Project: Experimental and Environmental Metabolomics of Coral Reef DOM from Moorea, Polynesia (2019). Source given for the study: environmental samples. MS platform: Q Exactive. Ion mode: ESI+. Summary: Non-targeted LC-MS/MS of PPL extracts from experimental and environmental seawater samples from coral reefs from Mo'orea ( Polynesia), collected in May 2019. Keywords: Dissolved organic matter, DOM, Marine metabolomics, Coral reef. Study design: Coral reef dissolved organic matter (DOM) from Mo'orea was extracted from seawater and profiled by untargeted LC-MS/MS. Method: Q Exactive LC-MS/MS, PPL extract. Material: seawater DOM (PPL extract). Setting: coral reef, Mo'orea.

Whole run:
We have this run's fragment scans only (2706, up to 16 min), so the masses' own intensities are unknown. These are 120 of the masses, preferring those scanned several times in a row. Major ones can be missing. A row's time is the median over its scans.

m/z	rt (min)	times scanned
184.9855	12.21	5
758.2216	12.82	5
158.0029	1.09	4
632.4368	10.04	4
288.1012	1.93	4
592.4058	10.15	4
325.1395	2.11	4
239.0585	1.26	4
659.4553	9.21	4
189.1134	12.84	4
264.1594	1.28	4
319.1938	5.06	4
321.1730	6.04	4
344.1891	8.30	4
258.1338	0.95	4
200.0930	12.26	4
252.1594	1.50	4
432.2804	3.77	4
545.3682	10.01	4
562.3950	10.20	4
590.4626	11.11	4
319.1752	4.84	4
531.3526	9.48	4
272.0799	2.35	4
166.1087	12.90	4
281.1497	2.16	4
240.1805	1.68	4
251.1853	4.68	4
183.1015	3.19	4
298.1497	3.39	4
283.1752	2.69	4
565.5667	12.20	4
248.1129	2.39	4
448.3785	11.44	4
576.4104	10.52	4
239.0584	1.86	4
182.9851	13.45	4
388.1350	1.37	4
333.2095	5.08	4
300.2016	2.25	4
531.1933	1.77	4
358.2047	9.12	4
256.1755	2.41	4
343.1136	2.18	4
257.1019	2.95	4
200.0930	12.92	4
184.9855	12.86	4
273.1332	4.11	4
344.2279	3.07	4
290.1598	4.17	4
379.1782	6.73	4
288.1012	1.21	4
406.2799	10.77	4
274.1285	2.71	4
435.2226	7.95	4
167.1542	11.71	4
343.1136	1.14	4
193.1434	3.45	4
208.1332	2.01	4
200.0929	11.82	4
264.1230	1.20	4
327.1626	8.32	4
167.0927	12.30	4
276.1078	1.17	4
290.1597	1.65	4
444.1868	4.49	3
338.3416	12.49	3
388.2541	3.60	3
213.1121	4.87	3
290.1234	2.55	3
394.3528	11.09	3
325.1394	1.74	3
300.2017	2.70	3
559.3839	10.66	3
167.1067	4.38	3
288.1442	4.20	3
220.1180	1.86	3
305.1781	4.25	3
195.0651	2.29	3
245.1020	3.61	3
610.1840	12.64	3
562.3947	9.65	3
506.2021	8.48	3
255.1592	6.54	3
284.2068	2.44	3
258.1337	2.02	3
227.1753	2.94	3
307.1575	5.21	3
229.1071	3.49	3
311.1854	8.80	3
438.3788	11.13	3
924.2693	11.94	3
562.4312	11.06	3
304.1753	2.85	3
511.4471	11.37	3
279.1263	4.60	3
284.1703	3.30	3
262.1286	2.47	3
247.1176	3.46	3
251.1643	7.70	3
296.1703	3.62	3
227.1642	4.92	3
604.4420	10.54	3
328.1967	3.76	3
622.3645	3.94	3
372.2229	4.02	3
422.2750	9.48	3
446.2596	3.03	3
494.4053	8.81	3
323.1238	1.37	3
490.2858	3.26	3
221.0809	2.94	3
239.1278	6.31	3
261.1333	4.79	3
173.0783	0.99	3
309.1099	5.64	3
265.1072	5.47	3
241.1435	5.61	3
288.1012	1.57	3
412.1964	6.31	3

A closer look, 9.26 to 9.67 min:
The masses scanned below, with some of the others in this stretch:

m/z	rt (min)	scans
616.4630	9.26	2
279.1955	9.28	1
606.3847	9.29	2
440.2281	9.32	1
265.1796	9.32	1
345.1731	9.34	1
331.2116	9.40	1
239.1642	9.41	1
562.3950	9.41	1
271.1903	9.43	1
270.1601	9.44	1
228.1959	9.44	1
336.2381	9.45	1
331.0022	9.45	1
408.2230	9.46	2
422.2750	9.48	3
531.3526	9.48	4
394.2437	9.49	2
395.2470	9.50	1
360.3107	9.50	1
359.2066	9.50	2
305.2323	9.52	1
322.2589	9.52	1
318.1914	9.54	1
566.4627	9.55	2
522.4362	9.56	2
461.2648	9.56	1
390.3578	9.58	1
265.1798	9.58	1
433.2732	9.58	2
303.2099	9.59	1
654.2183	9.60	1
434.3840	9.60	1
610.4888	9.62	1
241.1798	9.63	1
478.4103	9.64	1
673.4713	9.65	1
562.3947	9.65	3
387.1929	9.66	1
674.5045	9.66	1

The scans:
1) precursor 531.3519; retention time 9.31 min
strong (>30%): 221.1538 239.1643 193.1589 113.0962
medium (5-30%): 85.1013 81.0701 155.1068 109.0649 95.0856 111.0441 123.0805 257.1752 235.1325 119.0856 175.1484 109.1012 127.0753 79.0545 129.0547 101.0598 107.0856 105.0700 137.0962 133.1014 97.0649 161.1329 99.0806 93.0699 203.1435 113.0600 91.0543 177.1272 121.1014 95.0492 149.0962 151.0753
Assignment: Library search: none. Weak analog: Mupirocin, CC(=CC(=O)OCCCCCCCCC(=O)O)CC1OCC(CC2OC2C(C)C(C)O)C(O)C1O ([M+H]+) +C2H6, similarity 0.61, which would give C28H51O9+. Candidate ion formulas, none certain: C28H51O9+ 0.48. Small ions: 161.1329 C12H17+, 155.1068 C9H15O2+, 151.0753 C9H11O2+, 149.0962 C10H13O+, 137.0962 C9H13O+, 133.1014 C10H13+, 129.0547 C6H9O3+, 127.0753 C7H11O2+, 123.0805 C8H11O+, 119.0856 C9H11+, 113.0962 C7H13O+, 113.0600 C6H9O2+, 111.0441 C6H7O2+, 109.1012 C8H13+, 109.0649 C7H9O+, 107.0856 C8H11+, 105.0700 C8H9+, 101.0598 C5H9O2+, 99.0806 C6H11O+, 97.0649 C6H9O+, 95.0856 C7H11+, 95.0492 C6H7O+, 93.0699 C7H9+, 91.0543 C7H7+, 85.1013 C6H13+, 81.0701 C6H9+, 79.0545 C6H7+.

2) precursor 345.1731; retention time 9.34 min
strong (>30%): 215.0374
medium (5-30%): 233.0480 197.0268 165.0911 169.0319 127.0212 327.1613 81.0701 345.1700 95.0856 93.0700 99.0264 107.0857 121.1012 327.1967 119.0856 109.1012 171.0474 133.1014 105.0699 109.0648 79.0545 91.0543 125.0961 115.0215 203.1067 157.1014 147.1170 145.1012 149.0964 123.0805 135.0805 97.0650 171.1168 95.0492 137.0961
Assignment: Tentative composition C17H29O5S+.
Peaks:
- 79.0545 = C6H7+
- 81.0701 = C6H9+
- 91.0543 = C7H7+
- 93.0700 = C7H9+
- 95.0492 = C6H7O+
- 95.0856 = C7H11+
- 97.0650 = C6H9O+
- 99.0264 = C5H7S+
- 105.0699 = C8H9+
- 107.0857 = C8H11+
- 109.0648 = C7H9O+
- 109.1012 = C8H13+
- 115.0215 = C5H7OS+
- 119.0856 = C9H11+
- 123.0805 = C8H11O+
- 125.0961 = C8H13O+
- 127.0212 = C6H7OS+
- 133.1014 = C10H13+
- 135.0805 = C9H11O+
- 137.0961 = C9H13O+
- 145.1012 = C11H13+
- 147.1170 = C11H15+
- 149.0964 = C10H13O+
- 157.1014 = C12H13+
- 165.0911 = C10H13O2+
- 169.0319 = C8H9O2S+
- 171.0474 = C8H11O2S+
- 171.1168 = C13H15+
- 215.0374 = C9H11O4S+
- 233.0480 = C9H13O5S+
- 345.1700 = precursor

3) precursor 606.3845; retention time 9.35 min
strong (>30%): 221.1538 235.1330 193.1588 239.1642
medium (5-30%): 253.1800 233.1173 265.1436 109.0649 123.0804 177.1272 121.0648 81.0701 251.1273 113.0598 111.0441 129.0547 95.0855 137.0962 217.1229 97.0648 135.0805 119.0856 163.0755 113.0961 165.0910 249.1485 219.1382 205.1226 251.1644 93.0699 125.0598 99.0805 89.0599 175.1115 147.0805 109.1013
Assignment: Likely formula C30H52O11 ([M+NH4]+, ion C30H56NO11+).
Peaks:
- 81.0701 = C6H9+
- 89.0599 = C4H9O2+
- 93.0699 = C7H9+
- 95.0855 = C7H11+
- 97.0648 = C6H9O+
- 99.0805 = C6H11O+
- 109.0649 = C7H9O+
- 109.1013 = C8H13+
- 111.0441 = C6H7O2+
- 113.0598 = C6H9O2+
- 113.0961 = C7H13O+
- 119.0856 = C9H11+
- 121.0648 = C8H9O+
- 123.0804 = C8H11O+
- 125.0598 = C7H9O2+
- 129.0547 = C6H9O3+
- 135.0805 = C9H11O+
- 137.0962 = C9H13O+
- 147.0805 = C10H11O+
- 163.0755 = C10H11O2+
- 165.0910 = C10H13O2+
- 175.1115 = C12H15O+
- 177.1272 = C12H17O+
- 193.1588 = C13H21O+
- 205.1226 = C13H17O2+
- 217.1229 = C14H17O2+
- 219.1382 = C14H19O2+
- 221.1538 = C14H21O2+
- 233.1173 = C14H17O3+
- 235.1330 = C14H19O3+
- 239.1642 = C14H23O3+
- 249.1485 = C15H21O3+
- 251.1273 = C14H19O4+
- 251.1644 = C15H23O3+
- 253.1800 = C15H25O3+
- 265.1436 = C15H21O4+

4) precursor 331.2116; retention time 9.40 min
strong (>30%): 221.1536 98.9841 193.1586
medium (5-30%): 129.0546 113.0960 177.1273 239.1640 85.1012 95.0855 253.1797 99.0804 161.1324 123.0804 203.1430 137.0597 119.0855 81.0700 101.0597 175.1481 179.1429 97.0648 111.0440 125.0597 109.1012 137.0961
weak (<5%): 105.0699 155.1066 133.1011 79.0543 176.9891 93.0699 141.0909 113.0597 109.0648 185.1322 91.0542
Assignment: Tentative composition C17H31O6+.
Peaks:
- 79.0543 = C6H7+
- 81.0700 = C6H9+
- 85.1012 = C6H13+
- 95.0855 = C7H11+
- 97.0648 = C6H9O+
- 99.0804 = C6H11O+
- 101.0597 = C5H9O2+
- 105.0699 = C8H9+
- 109.1012 = C8H13+
- 111.0440 = C6H7O2+
- 113.0960 = C7H13O+
- 119.0855 = C9H11+
- 123.0804 = C8H11O+
- 125.0597 = C7H9O2+
- 129.0546 = C6H9O3+
- 133.1011 = C10H13+
- 137.0597 = C8H9O2+
- 137.0961 = C9H13O+
- 155.1066 = C9H15O2+
- 161.1324 = C12H17+
- 175.1481 = C13H19+
- 177.1273 = C12H17O+
- 179.1429 = C12H19O+
- 193.1586 = C13H21O+
- 203.1430 = C14H19O+
- 221.1536 = C14H21O2+
- 239.1640 = C14H23O3+ (loss of C3H8O3)
- 253.1797 = C15H25O3+ (loss of C2H6O3)

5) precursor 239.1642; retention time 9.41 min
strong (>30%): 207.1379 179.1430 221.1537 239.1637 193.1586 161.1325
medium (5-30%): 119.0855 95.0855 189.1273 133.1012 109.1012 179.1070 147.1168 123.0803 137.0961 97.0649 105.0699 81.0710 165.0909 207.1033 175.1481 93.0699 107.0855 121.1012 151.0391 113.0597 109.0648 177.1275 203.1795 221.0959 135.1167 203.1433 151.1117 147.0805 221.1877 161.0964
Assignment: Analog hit: Methyl jasmonate | CCC=CCC1C(=O)CCC1CC(=O)OC | [M+H]+ | delta +14.0157 | +CH2. Formula C14H22O3, [M+H]+. The formula is firmer than the structure.
Peaks:
- 93.0699 = C7H9+
- 95.0855 = C7H11+
- 97.0649 = C6H9O+
- 105.0699 = C8H9+
- 107.0855 = C8H11+
- 109.0648 = C7H9O+
- 109.1012 = C8H13+
- 119.0855 = C9H11+
- 123.0803 = C8H11O+
- 133.1012 = C10H13+
- 135.1167 = C10H15+
- 137.0961 = C9H13O+
- 147.1168 = C11H15+ (loss of C3H8O3)
- 151.1117 = C10H15O+ (loss of C4H8O2)
- 161.1325 = C12H17+ (loss of C2H6O3)
- 165.0909 = C10H13O2+ (loss of C4H10O)
- 175.1481 = C13H19+ (loss of CH2O2 + H2O)
- 179.1070 = C11H15O2+ (loss of C3H8O)
- 179.1430 = C12H19O+ (loss of C2H4O2)
- 189.1273 = C13H17O+
- 203.1433 = C14H19O+ (loss of 2 H2O)
- 207.1379 = C13H19O2+ (loss of CH4O)
- 221.1537 = C14H21O2+ (loss of H2O)
- 239.1637 = precursor

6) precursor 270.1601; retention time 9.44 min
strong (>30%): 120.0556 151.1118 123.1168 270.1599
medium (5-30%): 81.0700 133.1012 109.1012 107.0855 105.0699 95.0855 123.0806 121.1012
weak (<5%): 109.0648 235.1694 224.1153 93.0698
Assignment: Likely formula C16H19N3O ([M+H]+, ion C16H20N3O+).
Peaks:
- 81.0700 = C6H9+
- 95.0855 = C7H11+
- 105.0699 = C8H9+
- 107.0855 = C8H11+
- 109.0648 = C7H9O+
- 109.1012 = C8H13+
- 120.0556 = C6H6N3+
- 123.0806 = C8H11O+
- 123.1168 = C9H15+
- 133.1012 = C10H13+
- 151.1118 = C10H15O+
- 270.1599 = precursor

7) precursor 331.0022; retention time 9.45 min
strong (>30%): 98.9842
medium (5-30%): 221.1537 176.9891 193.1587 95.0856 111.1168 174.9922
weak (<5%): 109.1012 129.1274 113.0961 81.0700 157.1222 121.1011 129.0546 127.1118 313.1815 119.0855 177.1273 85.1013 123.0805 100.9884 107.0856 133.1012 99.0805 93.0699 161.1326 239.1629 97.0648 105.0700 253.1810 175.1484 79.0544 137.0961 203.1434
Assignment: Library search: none. Formula: undetermined. Small ions: 111.1168 C8H15+, 95.0856 C7H11+.

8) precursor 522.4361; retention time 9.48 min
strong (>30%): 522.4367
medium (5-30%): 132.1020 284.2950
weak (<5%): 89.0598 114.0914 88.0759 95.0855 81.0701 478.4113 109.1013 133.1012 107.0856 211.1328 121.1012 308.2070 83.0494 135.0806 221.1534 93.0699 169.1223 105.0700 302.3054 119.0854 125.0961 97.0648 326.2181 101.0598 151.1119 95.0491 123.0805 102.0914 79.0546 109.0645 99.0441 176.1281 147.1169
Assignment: Tentative composition C28H60NO7+. This ion alone may not settle the call.
Peaks:
- 79.0546 = C6H7+
- 81.0701 = C6H9+
- 83.0494 = C5H7O+
- 88.0759 = C4H10NO+
- 93.0699 = C7H9+
- 95.0491 = C6H7O+
- 95.0855 = C7H11+
- 97.0648 = C6H9O+
- 99.0441 = C5H7O2+
- 101.0598 = C5H9O2+
- 102.0914 = C5H12NO+
- 105.0700 = C8H9+
- 107.0856 = C8H11+
- 109.0645 = C7H9O+
- 109.1013 = C8H13+
- 114.0914 = C6H12NO+
- 119.0854 = C9H11+
- 123.0805 = C8H11O+
- 125.0961 = C8H13O+
- 132.1020 = C6H14NO2+
- 133.1012 = C10H13+
- 135.0806 = C9H11O+
- 147.1169 = C11H15+
- 151.1119 = C10H15O+
- 169.1223 = C10H17O2+
- 176.1281 = C8H18NO3+
- 211.1328 = C12H19O3+
- 221.1534 = C14H21O2+
- 284.2950 = C18H38NO+
- 302.3054 = C18H40NO2+
- 308.2070 = C14H30NO6+
- 326.2181 = C14H32NO7+
- 478.4113 = C26H56NO6+ (loss of C2H4O)
- 522.4367 = precursor

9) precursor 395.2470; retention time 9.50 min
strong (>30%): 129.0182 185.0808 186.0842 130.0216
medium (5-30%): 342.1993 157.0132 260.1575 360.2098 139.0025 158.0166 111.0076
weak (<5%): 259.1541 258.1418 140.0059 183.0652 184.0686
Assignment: Likely formula C18H32O8 ([M+NH4]+, ion C18H36NO8+). Likely class: Carboxylic acids and derivatives. The selected precursor is its M+1 isotope peak.

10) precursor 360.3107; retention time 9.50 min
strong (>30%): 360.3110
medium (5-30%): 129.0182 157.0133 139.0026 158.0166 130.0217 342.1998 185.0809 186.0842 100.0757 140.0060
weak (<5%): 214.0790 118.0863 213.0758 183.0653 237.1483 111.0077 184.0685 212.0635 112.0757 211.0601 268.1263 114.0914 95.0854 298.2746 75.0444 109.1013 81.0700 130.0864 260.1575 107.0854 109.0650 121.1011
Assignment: Tentative composition C20H42NO4+.

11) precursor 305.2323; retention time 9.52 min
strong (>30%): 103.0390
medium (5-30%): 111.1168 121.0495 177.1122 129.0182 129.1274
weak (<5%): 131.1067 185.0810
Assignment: Likely formula C16H32O5 ([M+H]+, ion C16H33O5+).
Peaks:
- 103.0390 = C4H7O3+
- 111.1168 = C8H15+
- 121.0495 = C4H9O4+
- 129.1274 = C8H17O+
- 131.1067 = C7H15O2+
- 177.1122 = C8H17O4+

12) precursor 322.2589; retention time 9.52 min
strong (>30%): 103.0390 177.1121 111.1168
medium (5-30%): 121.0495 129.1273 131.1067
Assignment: Appears at about the same time as scan 11, and the two masses fit one molecule, C16H32O5, as [M+H]+ there and [M+NH4]+ here. The ion is then C16H36NO5+.
Peaks:
- 103.0390 = C4H7O3+
- 111.1168 = C8H15+
- 121.0495 = C4H9O4+
- 129.1273 = C8H17O+
- 131.1067 = C7H15O2+
- 177.1121 = C8H17O4+

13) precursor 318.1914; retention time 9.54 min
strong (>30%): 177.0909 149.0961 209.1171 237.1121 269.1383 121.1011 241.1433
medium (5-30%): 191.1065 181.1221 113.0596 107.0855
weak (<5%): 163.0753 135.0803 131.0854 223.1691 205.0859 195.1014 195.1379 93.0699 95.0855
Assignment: Likely formula C15H24O6 ([M+NH4]+, ion C15H28NO6+).
Peaks:
- 107.0855 = C8H11+
- 113.0596 = C6H9O2+
- 135.0803 = C9H11O+
- 149.0961 = C10H13O+
- 163.0753 = C10H11O2+
- 181.1221 = C11H17O2+
- 191.1065 = C12H15O2+
- 209.1171 = C12H17O3+
- 237.1121 = C13H17O4+
- 241.1433 = C13H21O4+ (loss of C2H7NO2)
- 269.1383 = C14H21O5+

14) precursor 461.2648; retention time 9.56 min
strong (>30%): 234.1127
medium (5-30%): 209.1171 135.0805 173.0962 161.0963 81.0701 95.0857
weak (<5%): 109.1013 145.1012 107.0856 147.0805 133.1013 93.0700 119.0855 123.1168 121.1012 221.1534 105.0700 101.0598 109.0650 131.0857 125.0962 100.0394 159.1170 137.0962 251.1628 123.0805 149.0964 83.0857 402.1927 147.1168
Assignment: Likely formula C25H33NO6 ([M+NH4]+, ion C25H37N2O6+). Likely class: Benzene and substituted derivatives.
Peaks:
- 81.0701 = C6H9+
- 95.0857 = C7H11+
- 109.1013 = C8H13+
- 135.0805 = C9H11O+
- 161.0963 = C11H13O+
- 173.0962 = C12H13O+
- 209.1171 = C12H17O3+
- 234.1127 = C13H16NO3+
Possible structures for C25H33NO6 [M+NH4]+ (probability):
- CC(C)OCC(O)COc1ccc(C(C)(C)c2ccc(OCC3CNC(=O)O3)cc2)cc1 (in silico) 20%
- other 80%

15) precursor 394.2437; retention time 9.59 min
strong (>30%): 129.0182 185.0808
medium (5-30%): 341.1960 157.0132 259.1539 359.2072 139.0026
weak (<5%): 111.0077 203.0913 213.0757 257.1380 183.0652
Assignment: Likely formula C18H32O8 ([M+NH4]+, ion C18H36NO8+). Likely class: Carboxylic acids and derivatives.
Peaks:
- 111.0077 = C5H3O3+
- 129.0182 = C5H5O4+
- 157.0132 = C6H5O5+
- 185.0808 = C9H13O4+
- 203.0913 = C9H15O5+
- 259.1539 = C13H23O5+
- 341.1960 = C18H29O6+ (loss of 2 H2O + NH3)
- 359.2072 = C18H31O7+ (loss of H2O + NH3)

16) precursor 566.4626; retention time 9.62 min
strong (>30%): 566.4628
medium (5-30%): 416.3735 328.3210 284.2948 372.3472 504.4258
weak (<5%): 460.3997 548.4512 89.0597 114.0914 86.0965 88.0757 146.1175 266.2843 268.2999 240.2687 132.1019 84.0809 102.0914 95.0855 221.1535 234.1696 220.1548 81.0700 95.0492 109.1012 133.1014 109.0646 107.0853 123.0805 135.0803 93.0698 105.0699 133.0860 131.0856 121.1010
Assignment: Tentative composition C30H64NO8+.
Peaks:
- 84.0809 = C5H10N+
- 86.0965 = C5H12N+
- 88.0757 = C4H10NO+
- 95.0855 = C7H11+
- 102.0914 = C5H12NO+
- 114.0914 = C6H12NO+
- 132.1019 = C6H14NO2+
- 146.1175 = C7H16NO2+
- 221.1535 = C14H21O2+
- 240.2687 = C16H34N+
- 266.2843 = C18H36N+
- 268.2999 = C18H38N+
- 284.2948 = C18H38NO+
- 328.3210 = C20H42NO2+
- 372.3472 = C22H46NO3+
- 416.3735 = C24H50NO4+
- 460.3997 = C26H54NO5+
- 504.4258 = C28H58NO6+ (loss of C2H6O2)
- 548.4512 = C30H62NO7+ (loss of H2O)
- 566.4628 = precursor
Possible structures for C30H63NO8 [M+H]+ (probability):
- CCCCCCCCCCCCCCN(CCOCCOCCOCCO)CCOCCOCCOCCO (in silico) 22%
- other 78%

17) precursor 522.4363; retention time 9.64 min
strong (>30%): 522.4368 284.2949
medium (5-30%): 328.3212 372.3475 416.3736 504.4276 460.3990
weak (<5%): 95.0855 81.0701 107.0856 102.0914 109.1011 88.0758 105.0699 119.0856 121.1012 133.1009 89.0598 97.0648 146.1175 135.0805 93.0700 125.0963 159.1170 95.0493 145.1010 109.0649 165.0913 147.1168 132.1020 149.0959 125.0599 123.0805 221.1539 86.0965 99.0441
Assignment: Tentative composition C28H60NO7+.
Peaks:
- 81.0701 = C6H9+
- 86.0965 = C5H12N+
- 88.0758 = C4H10NO+
- 93.0700 = C7H9+
- 95.0493 = C6H7O+
- 95.0855 = C7H11+
- 97.0648 = C6H9O+
- 99.0441 = C5H7O2+
- 102.0914 = C5H12NO+
- 105.0699 = C8H9+
- 107.0856 = C8H11+
- 109.0649 = C7H9O+
- 109.1011 = C8H13+
- 119.0856 = C9H11+
- 123.0805 = C8H11O+
- 125.0599 = C7H9O2+
- 125.0963 = C8H13O+
- 132.1020 = C6H14NO2+
- 133.1009 = C10H13+
- 135.0805 = C9H11O+
- 145.1010 = C11H13+
- 146.1175 = C7H16NO2+
- 147.1168 = C11H15+
- 149.0959 = C10H13O+
- 159.1170 = C12H15+
- 165.0913 = C10H13O2+
- 221.1539 = C14H21O2+
- 284.2949 = C18H38NO+
- 328.3212 = C20H42NO2+
- 372.3475 = C22H46NO3+
- 416.3736 = C24H50NO4+
- 460.3990 = C26H54NO5+ (loss of C2H6O2)
- 504.4276 = C28H58NO6+ (loss of H2O)
- 522.4368 = precursor
Possible structures for C28H59NO7 [M+H]+ (probability):
- CCCCCCCCCCCCCCN(CCOCCOCCO)CCOCCOCCOCCO (in silico) 9%
- CCCCCCCCCCCCCCN(CCOCCO)CCOCCOCCOCCOCCO (in silico) 4%
- other 87%

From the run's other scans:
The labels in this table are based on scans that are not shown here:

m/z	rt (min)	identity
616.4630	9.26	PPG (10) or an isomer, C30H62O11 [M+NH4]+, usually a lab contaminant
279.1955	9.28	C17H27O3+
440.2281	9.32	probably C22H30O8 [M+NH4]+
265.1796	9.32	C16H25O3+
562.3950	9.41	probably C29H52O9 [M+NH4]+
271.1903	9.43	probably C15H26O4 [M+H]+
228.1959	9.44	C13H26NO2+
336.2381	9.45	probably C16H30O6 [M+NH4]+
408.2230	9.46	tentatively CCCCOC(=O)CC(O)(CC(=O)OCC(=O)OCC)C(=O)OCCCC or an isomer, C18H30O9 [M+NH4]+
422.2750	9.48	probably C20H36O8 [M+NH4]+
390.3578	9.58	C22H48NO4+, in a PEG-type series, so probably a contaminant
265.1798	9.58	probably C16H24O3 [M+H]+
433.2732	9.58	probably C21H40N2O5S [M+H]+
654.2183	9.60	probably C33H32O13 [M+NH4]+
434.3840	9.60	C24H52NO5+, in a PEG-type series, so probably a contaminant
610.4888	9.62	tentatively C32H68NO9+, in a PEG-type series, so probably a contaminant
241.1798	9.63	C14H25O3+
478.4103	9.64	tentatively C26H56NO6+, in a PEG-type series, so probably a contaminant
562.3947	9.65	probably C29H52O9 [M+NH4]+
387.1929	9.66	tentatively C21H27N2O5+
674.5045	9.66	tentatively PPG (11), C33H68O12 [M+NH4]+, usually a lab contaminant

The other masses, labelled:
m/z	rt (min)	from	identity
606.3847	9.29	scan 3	probably C30H52O11 [M+NH4]+
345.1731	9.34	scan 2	tentatively C17H29O5S+
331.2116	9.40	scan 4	tentatively C17H31O6+
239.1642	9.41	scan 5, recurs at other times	probably C14H22O3 [M+H]+ (perhaps background, or a peak's tail)
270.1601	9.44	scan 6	probably C16H19N3O [M+H]+
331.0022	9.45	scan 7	unknown
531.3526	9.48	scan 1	unknown
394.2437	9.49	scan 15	probably C18H32O8 [M+NH4]+
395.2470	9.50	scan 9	perhaps an isotope peak of C18H36NO8+
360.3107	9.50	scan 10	tentatively C20H42NO4+
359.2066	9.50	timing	probably [M+H-H2O]+ of the molecule that gives 394.2437 (C18H32O8)
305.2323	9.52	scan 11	probably C16H32O5 [M+H]+
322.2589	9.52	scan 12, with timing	probably [M+NH4]+ of the molecule that gives 305.2323 (C16H32O5)
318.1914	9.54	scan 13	probably C15H24O6 [M+NH4]+
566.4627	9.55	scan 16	tentatively C30H64NO8+, in a PEG-type series, so probably a contaminant
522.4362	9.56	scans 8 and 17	tentatively C28H60NO7+, in a PEG-type series, so probably a contaminant
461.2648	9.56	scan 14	probably C25H33NO6 [M+NH4]+
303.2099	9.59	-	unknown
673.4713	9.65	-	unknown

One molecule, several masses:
- At 9.49 min, 2 masses probably come from one molecule, C18H32O8: 394.2437 [M+NH4]+ and 359.2066 [M+H-H2O]+.
- At 9.52 min, 2 masses probably come from one molecule, C16H32O5: 305.2323 [M+H]+ and 322.2589 [M+NH4]+.